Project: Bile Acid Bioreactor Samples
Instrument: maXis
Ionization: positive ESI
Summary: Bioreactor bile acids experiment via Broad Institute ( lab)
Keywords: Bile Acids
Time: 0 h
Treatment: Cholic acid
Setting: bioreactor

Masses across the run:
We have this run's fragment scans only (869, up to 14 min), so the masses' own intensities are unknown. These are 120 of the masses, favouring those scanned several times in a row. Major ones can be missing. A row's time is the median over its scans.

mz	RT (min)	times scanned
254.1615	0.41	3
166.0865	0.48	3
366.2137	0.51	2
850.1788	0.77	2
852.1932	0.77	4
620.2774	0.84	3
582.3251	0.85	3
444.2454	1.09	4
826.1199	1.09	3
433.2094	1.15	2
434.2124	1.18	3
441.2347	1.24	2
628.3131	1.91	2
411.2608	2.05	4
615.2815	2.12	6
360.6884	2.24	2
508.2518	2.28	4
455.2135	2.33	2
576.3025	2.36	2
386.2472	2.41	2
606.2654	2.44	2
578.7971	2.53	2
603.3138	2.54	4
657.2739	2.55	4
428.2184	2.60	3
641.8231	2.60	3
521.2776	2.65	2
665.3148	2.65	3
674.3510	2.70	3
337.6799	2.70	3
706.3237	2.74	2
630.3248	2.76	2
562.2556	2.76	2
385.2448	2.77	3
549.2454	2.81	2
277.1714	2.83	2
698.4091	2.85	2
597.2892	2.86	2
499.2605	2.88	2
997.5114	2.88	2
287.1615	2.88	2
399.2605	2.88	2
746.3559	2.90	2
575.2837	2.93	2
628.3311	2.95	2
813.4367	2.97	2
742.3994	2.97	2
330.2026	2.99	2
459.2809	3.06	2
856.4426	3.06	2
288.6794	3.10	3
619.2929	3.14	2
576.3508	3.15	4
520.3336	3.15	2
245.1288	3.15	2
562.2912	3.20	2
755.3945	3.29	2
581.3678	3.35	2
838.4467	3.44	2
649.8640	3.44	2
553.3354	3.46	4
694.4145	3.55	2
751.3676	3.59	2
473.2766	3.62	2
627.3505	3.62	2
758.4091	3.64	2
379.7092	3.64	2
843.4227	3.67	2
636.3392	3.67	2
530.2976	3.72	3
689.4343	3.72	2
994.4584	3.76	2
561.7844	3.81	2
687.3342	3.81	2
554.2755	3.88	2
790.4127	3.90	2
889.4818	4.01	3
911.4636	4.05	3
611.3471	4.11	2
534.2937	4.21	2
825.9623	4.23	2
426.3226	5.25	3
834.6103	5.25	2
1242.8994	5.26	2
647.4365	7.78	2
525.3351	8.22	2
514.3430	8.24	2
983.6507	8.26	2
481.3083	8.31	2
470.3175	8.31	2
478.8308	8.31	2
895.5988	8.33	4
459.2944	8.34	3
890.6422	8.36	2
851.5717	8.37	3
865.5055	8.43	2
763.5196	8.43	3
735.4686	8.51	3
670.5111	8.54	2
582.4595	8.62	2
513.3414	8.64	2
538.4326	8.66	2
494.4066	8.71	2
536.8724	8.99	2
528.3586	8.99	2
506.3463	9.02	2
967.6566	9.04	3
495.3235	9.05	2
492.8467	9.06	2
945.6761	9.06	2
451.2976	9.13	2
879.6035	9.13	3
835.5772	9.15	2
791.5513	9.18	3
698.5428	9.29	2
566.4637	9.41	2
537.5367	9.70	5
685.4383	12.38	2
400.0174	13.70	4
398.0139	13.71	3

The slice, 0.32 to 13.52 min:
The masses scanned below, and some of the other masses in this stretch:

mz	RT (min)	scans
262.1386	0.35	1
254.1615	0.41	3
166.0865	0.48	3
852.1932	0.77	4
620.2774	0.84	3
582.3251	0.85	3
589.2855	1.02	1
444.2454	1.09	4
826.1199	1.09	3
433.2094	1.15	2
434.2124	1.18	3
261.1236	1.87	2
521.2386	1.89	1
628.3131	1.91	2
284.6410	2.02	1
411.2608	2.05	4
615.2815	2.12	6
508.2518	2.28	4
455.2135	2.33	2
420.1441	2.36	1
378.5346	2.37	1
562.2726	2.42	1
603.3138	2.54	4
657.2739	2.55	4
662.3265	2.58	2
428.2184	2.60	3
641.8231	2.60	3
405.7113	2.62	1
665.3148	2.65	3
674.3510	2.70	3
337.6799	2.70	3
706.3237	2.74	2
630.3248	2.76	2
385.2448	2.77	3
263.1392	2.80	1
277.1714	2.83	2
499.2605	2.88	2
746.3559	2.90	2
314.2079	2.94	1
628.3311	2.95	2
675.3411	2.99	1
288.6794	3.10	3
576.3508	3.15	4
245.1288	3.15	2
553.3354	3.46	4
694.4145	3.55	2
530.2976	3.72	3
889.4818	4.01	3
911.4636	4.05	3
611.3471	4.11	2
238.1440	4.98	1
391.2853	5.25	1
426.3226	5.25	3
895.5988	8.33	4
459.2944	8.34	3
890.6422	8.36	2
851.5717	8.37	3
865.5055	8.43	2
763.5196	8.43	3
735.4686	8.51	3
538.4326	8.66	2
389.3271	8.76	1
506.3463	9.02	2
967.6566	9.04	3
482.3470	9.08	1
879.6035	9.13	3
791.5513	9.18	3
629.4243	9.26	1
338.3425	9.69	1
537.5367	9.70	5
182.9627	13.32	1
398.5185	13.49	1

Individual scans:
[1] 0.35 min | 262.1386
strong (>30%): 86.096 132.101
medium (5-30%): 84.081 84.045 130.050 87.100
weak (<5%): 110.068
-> Low-mass fragments fit 130.050 C5H8NO3+, 86.096 C5H12N+, 84.081 C5H10N+, 84.045 C4H6NO+. Possible markers: 86.096 (leucine or isoleucine immonium), 84.081 (lysine or pipecolate immonium).

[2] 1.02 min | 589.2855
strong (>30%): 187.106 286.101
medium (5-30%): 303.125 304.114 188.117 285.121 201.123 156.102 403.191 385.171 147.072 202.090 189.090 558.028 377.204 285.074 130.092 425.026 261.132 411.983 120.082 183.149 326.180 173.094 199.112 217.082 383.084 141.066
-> Low-mass fragments fit 156.102 C8H14NO2+, 141.066 C6H9N2O2+.

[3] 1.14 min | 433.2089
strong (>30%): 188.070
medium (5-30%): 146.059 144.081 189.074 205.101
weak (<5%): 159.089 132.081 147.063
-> Likely formula C21H28N4O6 ([M+H]+, ion C21H29N4O6+).
Peak assignments: 144.081 C10H10N+; 146.059 C7H6N4+•; 188.070 C11H10NO2+; 205.101 C16H13+

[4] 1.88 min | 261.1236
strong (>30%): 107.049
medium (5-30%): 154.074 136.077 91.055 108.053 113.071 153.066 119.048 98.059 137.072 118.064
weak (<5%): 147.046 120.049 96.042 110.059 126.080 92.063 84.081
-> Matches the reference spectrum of cyclo(tyrosyl-prolyl). Formula C14H16N2O3, ion [M+H]+, structure O=C1C(Cc2ccc(O)cc2)N=C(O)C2CCCN12. Isomers are not excluded.
Peak assignments: 107.049 C7H7O+ hydroxybenzyl; 113.071 C5H9N2O+ (C9H8O2 lost); 118.064 C8H8N+ (C6H9NO3 lost); 119.048 C8H7O+ (C6H10N2O2 lost); 136.077 C8H10NO+ tyrosine immonium; 137.072 C7H9N2O+ (C7H8O2 lost); 153.066 C7H9N2O2+ (C7H8O lost); 154.074 C7H10N2O2+•

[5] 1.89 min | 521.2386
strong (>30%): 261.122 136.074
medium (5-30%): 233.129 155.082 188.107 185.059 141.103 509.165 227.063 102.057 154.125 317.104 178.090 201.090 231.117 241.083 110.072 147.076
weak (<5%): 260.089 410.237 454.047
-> Elutes with scan 4, and together they fit one molecule, C14H16N2O3, as [M+H]+ there and [2M+H]+ here. So this ion is probably C28H33N4O6+.
Peak assignments: 136.074 C6H8N4+•; 141.103 C7H13N2O+; 147.076 C5H11N2O3+; 155.082 C7H11N2O2+; 188.107 C12H14NO+; 231.117 C18H15+; 233.129 C13H17N2O2+; 317.104 C18H13N4O2+

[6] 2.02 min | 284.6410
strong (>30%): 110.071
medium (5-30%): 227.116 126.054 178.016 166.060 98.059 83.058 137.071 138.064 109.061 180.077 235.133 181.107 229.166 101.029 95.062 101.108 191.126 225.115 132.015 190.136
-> Not annotated.

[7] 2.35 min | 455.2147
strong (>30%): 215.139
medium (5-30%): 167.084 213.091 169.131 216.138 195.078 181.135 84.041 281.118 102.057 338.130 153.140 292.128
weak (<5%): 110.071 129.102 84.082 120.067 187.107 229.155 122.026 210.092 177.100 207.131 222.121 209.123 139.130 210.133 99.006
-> Tentative composition C20H31N4O8+. This scan alone may not settle the call.
Possible structures for C20H32N4O9 [M+H-H2O]+ (probability): 10% CC(C)C(NC(=O)C1CCCN1C(=O)C(CCC(=O)O)NC(=O)C(N)CCC(=O)O)C(=O)O (in silico); 90% none of these
Peak assignments: 110.071 C5H8N3+; 129.102 C6H13N2O+; 213.091 C14H13O2+; 215.139 C10H19N2O3+; 216.138 C14H18NO+; 281.118 C18H17O3+

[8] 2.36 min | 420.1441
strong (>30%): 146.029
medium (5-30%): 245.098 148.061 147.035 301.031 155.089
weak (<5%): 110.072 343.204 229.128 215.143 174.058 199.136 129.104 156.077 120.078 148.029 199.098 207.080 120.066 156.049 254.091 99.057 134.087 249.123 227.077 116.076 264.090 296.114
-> Tentative composition C16H26N3O8S+. This scan alone may not settle the call.

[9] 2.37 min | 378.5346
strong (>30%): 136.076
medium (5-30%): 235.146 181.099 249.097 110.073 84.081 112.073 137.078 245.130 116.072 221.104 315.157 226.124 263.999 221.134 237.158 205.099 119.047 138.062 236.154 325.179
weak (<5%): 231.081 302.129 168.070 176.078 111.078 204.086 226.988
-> Low-mass fragments fit 136.076 C8H10NO+, 84.081 C5H10N+. Possible markers: 136.076 (tyrosine immonium).

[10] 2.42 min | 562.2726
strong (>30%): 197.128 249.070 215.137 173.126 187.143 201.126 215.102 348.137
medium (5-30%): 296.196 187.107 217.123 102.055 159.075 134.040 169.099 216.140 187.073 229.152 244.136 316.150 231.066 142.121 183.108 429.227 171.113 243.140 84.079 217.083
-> Likely formula C23H39N5O11 ([M+H]+, ion C23H40N5O11+).
Peak assignments: 102.055 C4H8NO2+; 171.113 C8H15N2O2+; 183.108 C4H15N4O4+; 187.107 C8H15N2O3+; 197.128 C10H17N2O2+; 201.126 C12H15N3+•; 217.123 C14H17O2+; 296.196 C15H26N3O3+; 316.150 C13H22N3O6+; 348.137 C8H22N5O10+

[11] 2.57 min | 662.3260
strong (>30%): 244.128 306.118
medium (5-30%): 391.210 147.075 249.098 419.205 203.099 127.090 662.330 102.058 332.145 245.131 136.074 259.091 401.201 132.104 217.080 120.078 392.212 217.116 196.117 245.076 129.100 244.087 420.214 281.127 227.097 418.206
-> Likely formula C29H43N9O9 ([M+H]+, ion C29H44N9O9+). Likely class: Polypeptides.
Possible structures for C29H43N9O9 [M+H]+ (probability): 12% CC(C)CC(NC(=O)CNC(=O)C(Cc1cnc[nH]1)NC(=O)C1CCC(=O)N1)C(=O)N1CCCC1C(=O)NC(CCC(N)=O)C(=O)O (in silico); 9% CCC(C)C(NC(=O)CNC(=O)C(Cc1cnc[nH]1)NC(=O)C1CCC(=O)N1)C(=O)N1CCCC1C(=O)NC(CCC(N)=O)C(=O)O (in silico); 79% none of these
Peak assignments: 196.117 C7H18NO5+; 244.087 C16H10N3+; 244.128 C8H16N6O3+•; 245.076 C9H13N2O6+; 249.098 C11H13N4O3+; 306.118 C12H20NO8+; 391.210 C18H27N6O4+; 662.330 C29H44N9O9+ (precursor)

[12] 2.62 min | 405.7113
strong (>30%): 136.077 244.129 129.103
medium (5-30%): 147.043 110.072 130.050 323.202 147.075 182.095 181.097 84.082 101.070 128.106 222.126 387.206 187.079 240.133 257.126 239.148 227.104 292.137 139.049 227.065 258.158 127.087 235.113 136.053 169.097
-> Low-mass fragments fit 169.097 C8H13N2O2+, 130.050 C5H8NO3+, 127.087 C6H11N2O+.

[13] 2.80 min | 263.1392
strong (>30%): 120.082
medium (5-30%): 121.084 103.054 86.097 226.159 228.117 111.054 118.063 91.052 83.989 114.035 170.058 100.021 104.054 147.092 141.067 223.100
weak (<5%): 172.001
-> Likely formula C14H18N2O3 ([M+H]+, ion C14H19N2O3+).
Peak assignments: 86.097 C5H12N+ (C9H7NO3 lost); 103.054 C8H7+ (C6H12N2O3 lost); 111.054 C5H7N2O+ (C9H12O2 lost); 120.082 C8H10N+ (C6H9NO3 lost); 141.067 C6H9N2O2+ (C8H10O lost); 147.092 C9H11N2+ (C5H8O3 lost)

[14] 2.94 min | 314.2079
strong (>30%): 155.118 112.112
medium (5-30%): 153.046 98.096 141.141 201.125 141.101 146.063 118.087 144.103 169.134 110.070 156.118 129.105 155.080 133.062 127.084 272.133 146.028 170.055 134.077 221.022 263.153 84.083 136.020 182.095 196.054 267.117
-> Likely formula C15H27N3O4 ([M+H]+, ion C15H28N3O4+).

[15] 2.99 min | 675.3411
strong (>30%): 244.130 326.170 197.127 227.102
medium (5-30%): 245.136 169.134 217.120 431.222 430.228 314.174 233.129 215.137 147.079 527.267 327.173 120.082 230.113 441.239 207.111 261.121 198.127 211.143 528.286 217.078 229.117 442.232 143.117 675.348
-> Low-mass fragments fit 169.134 C9H17N2O+. Ranked ion formulas (unconfirmed): C25H51N6O15+ 0.11.

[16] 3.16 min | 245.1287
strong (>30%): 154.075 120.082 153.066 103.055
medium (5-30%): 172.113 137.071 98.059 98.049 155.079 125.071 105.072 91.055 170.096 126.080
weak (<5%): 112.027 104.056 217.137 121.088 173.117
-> Tentative composition C14H17N2O2+. Possibly formed in the source.
Peak assignments: 91.055 C7H7+ (C7H10N2O2 lost); 98.059 C5H8NO+ (C9H9NO lost); 103.055 C8H7+ (C6H10N2O2 lost); 125.071 C6H9N2O+ (C8H8O lost); 137.071 C7H9N2O+ (C7H8O lost); 153.066 C7H9N2O2+ (C7H8 lost); 154.075 C7H10N2O2+•; 170.096 C12H12N+ (C2H5NO2 lost)

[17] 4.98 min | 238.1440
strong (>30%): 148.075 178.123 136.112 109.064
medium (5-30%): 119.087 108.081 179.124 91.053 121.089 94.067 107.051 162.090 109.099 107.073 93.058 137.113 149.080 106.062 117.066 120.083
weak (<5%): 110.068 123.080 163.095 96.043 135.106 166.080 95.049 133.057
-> Likely formula C13H19NO3 ([M+H]+, ion C13H20NO3+).
Peak assignments: 108.081 C7H10N+ (C6H10O3 lost); 109.064 C7H9O+ (C6H11NO2 lost); 121.089 C8H11N+•; 123.080 C8H11O+ (C5H9NO2 lost); 136.112 C9H14N+ (C4H6O3 lost); 148.075 C9H10NO+ (C4H10O2 lost); 178.123 C11H16NO+ (C2H4O2 lost)

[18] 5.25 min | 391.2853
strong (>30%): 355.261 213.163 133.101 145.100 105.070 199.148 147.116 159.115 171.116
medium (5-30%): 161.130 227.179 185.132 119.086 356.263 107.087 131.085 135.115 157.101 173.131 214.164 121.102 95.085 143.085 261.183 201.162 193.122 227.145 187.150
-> C24H40O5, seen as [M+H-H2O]+. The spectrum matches cholic acid, CC(CCC(=O)O)C1CCC2C3C(O)CC4CC(O)CCC4(C)C3CC(O)C12C (MSI level 2).
Peak assignments: 95.085 C7H11+; 105.070 C8H9+; 119.086 C9H11+; 121.102 C9H13+; 131.085 C10H11+; 133.101 C10H13+; 147.116 C11H15+; 157.101 C12H13+; 171.116 C13H15+; 185.132 C14H17+; 193.122 C12H17O2+ (C12H22O2 lost); 199.148 C15H19+ (C9H20O4 lost); 213.163 C16H21+ (C8H18O4 lost); 227.179 C17H23+ (C7H16O4 lost)

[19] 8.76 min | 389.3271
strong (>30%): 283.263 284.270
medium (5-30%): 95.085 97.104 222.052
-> [M+H]+ of C22H44O5; probably 2-[2-(2-hydroxyethoxy)ethoxy]ethyl hexadecanoate, CCCCCCCCCCCCCCCC(=O)OCCOCCOCCO or a near isomer. Likely class: Fatty Acyls.
Peak assignments: 95.085 C7H11+; 283.263 C18H35O2+ (C4H10O3 lost)

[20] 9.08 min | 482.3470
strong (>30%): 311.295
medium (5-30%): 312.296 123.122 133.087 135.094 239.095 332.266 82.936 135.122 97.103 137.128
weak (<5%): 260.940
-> Ranked ion formulas (unconfirmed): C27H48NO6+ 0.09.

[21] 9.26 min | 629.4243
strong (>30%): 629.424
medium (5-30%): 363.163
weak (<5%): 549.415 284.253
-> Ion formula C32H62NaO10+; adduct and structure open.
Possible structures for C32H62O10 [M+Na]+ (probability): 43% polysorbate 60, CCCCCCCCCCCCCCCCCC(=O)OCCOCC(OCCO)C1OCC(OCCO)C1OCCO; 4% CCCCCCCCC=CCCCCCCCC(O)OCCOCC(OCCO)C1OCC(OCCO)C1OCCO; 53% none of these

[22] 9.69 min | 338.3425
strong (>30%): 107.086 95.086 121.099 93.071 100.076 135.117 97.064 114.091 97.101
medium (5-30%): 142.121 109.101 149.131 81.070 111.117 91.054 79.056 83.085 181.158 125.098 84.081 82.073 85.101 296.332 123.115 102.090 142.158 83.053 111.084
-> Likely formula C22H43NO ([M+H]+, ion C22H44NO+).
Peak assignments: 81.070 C6H9+; 83.085 C6H11+; 84.081 C5H10N+; 85.101 C6H13+; 91.054 C7H7+; 95.086 C7H11+; 97.064 C6H9O+; 97.101 C7H13+; 100.076 C5H10NO+; 107.086 C8H11+; 109.101 C8H13+; 111.117 C8H15+; 114.091 C6H12NO+; 135.117 C10H15+; 142.158 C9H20N+ (C13H24O lost); 181.158 C12H21O+ (C10H23N lost); 296.332 C20H42N+ (C2H2O lost)

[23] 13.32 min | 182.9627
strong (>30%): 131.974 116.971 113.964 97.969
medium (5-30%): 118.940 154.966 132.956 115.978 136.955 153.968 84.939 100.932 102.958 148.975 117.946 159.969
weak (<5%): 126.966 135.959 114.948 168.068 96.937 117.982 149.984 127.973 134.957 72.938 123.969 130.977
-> Likely inorganic or metal-containing ion.

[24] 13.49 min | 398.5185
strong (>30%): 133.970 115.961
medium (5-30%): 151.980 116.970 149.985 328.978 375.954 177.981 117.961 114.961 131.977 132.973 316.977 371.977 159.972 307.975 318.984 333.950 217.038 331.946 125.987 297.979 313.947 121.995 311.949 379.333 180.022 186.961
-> Likely inorganic or metal-containing ion.

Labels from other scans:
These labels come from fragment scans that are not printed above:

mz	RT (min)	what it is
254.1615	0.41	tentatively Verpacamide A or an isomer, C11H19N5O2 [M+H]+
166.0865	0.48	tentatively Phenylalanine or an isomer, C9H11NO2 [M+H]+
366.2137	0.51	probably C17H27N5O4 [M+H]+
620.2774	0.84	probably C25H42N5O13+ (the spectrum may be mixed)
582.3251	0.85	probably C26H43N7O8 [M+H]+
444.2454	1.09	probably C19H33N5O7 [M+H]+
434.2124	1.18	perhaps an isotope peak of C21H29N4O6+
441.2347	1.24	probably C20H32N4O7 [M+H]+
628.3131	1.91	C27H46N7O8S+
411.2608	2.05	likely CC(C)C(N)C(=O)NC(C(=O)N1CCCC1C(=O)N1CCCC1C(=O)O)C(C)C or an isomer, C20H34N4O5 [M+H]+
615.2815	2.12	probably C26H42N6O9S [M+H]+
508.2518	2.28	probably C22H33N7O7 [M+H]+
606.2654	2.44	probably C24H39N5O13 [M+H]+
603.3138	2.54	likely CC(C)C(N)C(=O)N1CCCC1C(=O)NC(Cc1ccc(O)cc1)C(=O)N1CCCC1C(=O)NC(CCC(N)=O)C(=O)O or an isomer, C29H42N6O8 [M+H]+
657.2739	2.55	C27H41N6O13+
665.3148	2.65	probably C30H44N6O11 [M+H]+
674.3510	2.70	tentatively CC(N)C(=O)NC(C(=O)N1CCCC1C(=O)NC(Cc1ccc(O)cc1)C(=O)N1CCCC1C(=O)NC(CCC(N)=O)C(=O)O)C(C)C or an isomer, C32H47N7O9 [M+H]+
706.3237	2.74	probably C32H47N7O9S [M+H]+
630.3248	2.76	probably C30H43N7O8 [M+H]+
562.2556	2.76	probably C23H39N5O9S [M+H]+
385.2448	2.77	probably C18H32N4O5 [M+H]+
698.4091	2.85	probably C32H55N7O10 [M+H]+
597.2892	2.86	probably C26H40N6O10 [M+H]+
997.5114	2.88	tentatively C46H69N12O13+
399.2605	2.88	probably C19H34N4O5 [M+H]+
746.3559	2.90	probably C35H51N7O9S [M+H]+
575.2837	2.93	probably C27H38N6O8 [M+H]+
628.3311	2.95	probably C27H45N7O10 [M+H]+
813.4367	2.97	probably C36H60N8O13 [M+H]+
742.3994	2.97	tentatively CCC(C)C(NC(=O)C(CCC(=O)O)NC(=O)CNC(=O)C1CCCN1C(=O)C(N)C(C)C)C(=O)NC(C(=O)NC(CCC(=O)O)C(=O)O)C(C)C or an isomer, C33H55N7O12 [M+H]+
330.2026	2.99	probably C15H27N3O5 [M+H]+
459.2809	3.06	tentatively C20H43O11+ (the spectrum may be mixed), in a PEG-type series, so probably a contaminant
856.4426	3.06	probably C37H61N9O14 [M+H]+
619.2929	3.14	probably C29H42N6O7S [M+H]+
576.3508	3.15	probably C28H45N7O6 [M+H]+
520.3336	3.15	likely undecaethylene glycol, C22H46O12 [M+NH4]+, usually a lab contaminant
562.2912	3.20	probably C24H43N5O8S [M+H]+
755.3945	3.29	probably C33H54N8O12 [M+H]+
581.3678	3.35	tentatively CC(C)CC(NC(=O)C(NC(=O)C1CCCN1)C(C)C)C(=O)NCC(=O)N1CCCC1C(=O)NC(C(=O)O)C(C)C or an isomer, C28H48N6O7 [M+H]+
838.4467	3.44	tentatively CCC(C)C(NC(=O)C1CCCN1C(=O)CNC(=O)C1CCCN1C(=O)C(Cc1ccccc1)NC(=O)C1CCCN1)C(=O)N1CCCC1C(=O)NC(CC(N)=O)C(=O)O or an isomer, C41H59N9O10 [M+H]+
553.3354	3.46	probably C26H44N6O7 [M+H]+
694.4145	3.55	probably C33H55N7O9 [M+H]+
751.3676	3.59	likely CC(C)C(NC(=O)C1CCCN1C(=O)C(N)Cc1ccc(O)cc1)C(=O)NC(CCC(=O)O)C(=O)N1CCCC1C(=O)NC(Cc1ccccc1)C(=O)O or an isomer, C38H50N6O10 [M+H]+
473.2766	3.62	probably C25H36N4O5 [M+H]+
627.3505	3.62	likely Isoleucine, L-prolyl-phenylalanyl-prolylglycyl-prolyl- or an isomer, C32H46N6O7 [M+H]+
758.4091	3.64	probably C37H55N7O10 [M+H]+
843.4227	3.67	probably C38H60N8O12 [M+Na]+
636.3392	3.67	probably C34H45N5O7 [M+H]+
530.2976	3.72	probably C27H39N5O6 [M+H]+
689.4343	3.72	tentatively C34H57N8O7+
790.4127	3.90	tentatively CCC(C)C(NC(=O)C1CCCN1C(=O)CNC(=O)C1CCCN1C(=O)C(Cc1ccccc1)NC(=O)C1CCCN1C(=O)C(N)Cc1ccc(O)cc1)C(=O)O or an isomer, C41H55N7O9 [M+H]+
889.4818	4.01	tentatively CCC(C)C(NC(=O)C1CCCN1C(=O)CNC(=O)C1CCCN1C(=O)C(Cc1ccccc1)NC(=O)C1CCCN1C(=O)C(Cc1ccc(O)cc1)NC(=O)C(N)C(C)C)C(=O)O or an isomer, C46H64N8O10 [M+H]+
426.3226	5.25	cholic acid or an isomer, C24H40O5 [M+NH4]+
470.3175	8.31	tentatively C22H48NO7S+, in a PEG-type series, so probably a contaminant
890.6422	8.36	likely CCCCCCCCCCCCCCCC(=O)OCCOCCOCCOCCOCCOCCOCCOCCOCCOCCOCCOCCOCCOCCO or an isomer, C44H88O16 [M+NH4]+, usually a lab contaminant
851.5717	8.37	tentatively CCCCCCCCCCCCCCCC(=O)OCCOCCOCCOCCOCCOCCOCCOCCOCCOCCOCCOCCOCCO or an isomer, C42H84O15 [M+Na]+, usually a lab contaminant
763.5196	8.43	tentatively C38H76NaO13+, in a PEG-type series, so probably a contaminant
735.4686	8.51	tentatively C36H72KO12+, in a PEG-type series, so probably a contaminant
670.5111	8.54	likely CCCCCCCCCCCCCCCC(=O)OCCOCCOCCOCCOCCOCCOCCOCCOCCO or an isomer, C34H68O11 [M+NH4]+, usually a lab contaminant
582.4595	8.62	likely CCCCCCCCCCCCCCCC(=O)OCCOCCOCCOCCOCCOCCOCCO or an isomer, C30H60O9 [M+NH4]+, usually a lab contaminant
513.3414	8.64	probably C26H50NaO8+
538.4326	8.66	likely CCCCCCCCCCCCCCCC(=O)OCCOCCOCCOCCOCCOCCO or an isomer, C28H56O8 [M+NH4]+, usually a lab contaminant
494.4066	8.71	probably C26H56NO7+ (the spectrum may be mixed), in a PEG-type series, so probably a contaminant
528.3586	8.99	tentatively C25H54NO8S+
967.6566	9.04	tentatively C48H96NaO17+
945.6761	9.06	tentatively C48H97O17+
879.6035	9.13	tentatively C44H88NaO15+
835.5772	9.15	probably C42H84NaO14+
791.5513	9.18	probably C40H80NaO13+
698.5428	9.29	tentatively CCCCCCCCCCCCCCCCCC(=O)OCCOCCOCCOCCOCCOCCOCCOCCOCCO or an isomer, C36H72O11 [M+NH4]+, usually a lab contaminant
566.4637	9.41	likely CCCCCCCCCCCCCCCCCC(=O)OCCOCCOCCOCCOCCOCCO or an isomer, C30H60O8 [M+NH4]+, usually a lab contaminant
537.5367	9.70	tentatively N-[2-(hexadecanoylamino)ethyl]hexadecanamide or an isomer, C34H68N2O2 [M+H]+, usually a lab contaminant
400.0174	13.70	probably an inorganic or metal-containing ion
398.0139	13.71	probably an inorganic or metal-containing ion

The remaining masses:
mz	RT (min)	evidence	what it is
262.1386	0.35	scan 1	unassigned
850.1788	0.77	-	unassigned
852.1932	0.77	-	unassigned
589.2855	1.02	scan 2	unassigned
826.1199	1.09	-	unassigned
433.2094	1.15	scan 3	probably C21H28N4O6 [M+H]+
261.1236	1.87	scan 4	putatively cyclo(tyrosyl-prolyl), C14H16N2O3 [M+H]+
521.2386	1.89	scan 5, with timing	probably [2M+H]+ of the molecule that gives 261.1236 (putatively cyclo(tyrosyl-prolyl))
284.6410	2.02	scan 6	unassigned
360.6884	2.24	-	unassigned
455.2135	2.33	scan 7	tentatively C20H31N4O8+
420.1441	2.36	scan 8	tentatively C16H26N3O8S+
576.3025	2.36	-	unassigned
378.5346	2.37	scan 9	unassigned
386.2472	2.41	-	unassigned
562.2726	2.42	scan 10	probably C23H39N5O11 [M+H]+
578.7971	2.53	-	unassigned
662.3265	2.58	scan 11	probably C29H43N9O9 [M+H]+
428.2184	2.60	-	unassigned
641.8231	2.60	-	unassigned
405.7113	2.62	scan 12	unassigned
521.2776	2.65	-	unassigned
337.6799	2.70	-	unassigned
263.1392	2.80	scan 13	probably C14H18N2O3 [M+H]+
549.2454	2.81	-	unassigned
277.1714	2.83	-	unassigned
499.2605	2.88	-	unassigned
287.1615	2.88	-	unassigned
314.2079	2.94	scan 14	probably C15H27N3O4 [M+H]+
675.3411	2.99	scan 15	unassigned
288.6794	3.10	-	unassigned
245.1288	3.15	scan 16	tentatively C14H17N2O2+
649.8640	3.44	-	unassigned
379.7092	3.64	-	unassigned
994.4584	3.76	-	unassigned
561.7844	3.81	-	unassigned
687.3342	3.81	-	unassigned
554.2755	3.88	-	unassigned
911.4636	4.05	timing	probably [M+Na]+ of the molecule that gives 889.4818 (C46H64N8O10)
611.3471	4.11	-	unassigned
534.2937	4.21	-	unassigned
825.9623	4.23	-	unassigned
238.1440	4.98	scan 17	probably C13H19NO3 [M+H]+
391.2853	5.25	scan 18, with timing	probably [M+H-H2O]+ of the molecule that gives 426.3226 (cholic acid or an isomer)
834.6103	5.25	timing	probably [2M+NH4]+ of the molecule that gives 426.3226 (cholic acid or an isomer)
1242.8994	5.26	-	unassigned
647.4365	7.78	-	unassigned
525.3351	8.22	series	probably a PEG-type polymer or detergent, one of a series 44.026 Da apart in neutral mass
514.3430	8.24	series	probably a PEG-type polymer or detergent, one of a series 44.026 Da apart in neutral mass
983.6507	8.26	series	probably a PEG-type polymer or detergent, one of a series 44.026 Da apart in neutral mass
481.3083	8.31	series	probably a PEG-type polymer or detergent, one of a series 44.026 Da apart in neutral mass
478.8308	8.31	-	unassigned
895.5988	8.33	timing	probably [M+Na]+ of the molecule that gives 890.6422 (C44H88O16), usually a lab contaminant
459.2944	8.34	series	probably a PEG-type polymer or detergent, one of a series 44.026 Da apart in neutral mass
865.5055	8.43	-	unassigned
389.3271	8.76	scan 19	likely 2-[2-(2-hydroxyethoxy)ethoxy]ethyl hexadecanoate or an isomer, C22H44O5 [M+H]+, usually a lab contaminant
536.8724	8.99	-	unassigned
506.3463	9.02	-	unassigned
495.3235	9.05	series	probably a PEG-type polymer or detergent, one of a series 44.026 Da apart in neutral mass
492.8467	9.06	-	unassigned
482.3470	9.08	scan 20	unassigned
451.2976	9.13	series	probably a PEG-type polymer or detergent, one of a series 44.026 Da apart in neutral mass
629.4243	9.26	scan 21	C32H62NaO10+
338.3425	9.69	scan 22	probably C22H43NO [M+H]+
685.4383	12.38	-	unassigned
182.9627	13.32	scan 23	probably an inorganic or metal-containing ion
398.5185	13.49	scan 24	probably an inorganic or metal-containing ion

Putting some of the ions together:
- At 1.87 min, 2 masses probably come from one molecule, putatively cyclo(tyrosyl-prolyl) (C14H16N2O3): 261.1236 [M+H]+ and 521.2386 [2M+H]+.
- At 4.01 min, 2 masses probably come from one molecule, tentatively CCC(C)C(NC(=O)C1CCCN1C(=O)CNC(=O)C1CCCN1C(=O)C(Cc1ccccc1)NC(=O)C1CCCN1C(=O)C(Cc1ccc(O)cc1)NC(=O)C(N)C(C)C)C(=O)O or an isomer (C46H64N8O10): 889.4818 [M+H]+ and 911.4636 [M+Na]+.
- At 5.25 min, 3 masses probably come from one molecule, cholic acid or an isomer (C24H40O5): 426.3226 [M+NH4]+, 391.2853 [M+H-H2O]+ and 834.6103 [2M+NH4]+.
- At 8.36 min, 2 masses probably come from one molecule, likely CCCCCCCCCCCCCCCC(=O)OCCOCCOCCOCCOCCOCCOCCOCCOCCOCCOCCOCCOCCOCCO or an isomer (C44H88O16), usually a lab contaminant: 890.6422 [M+NH4]+ and 895.5988 [M+Na]+.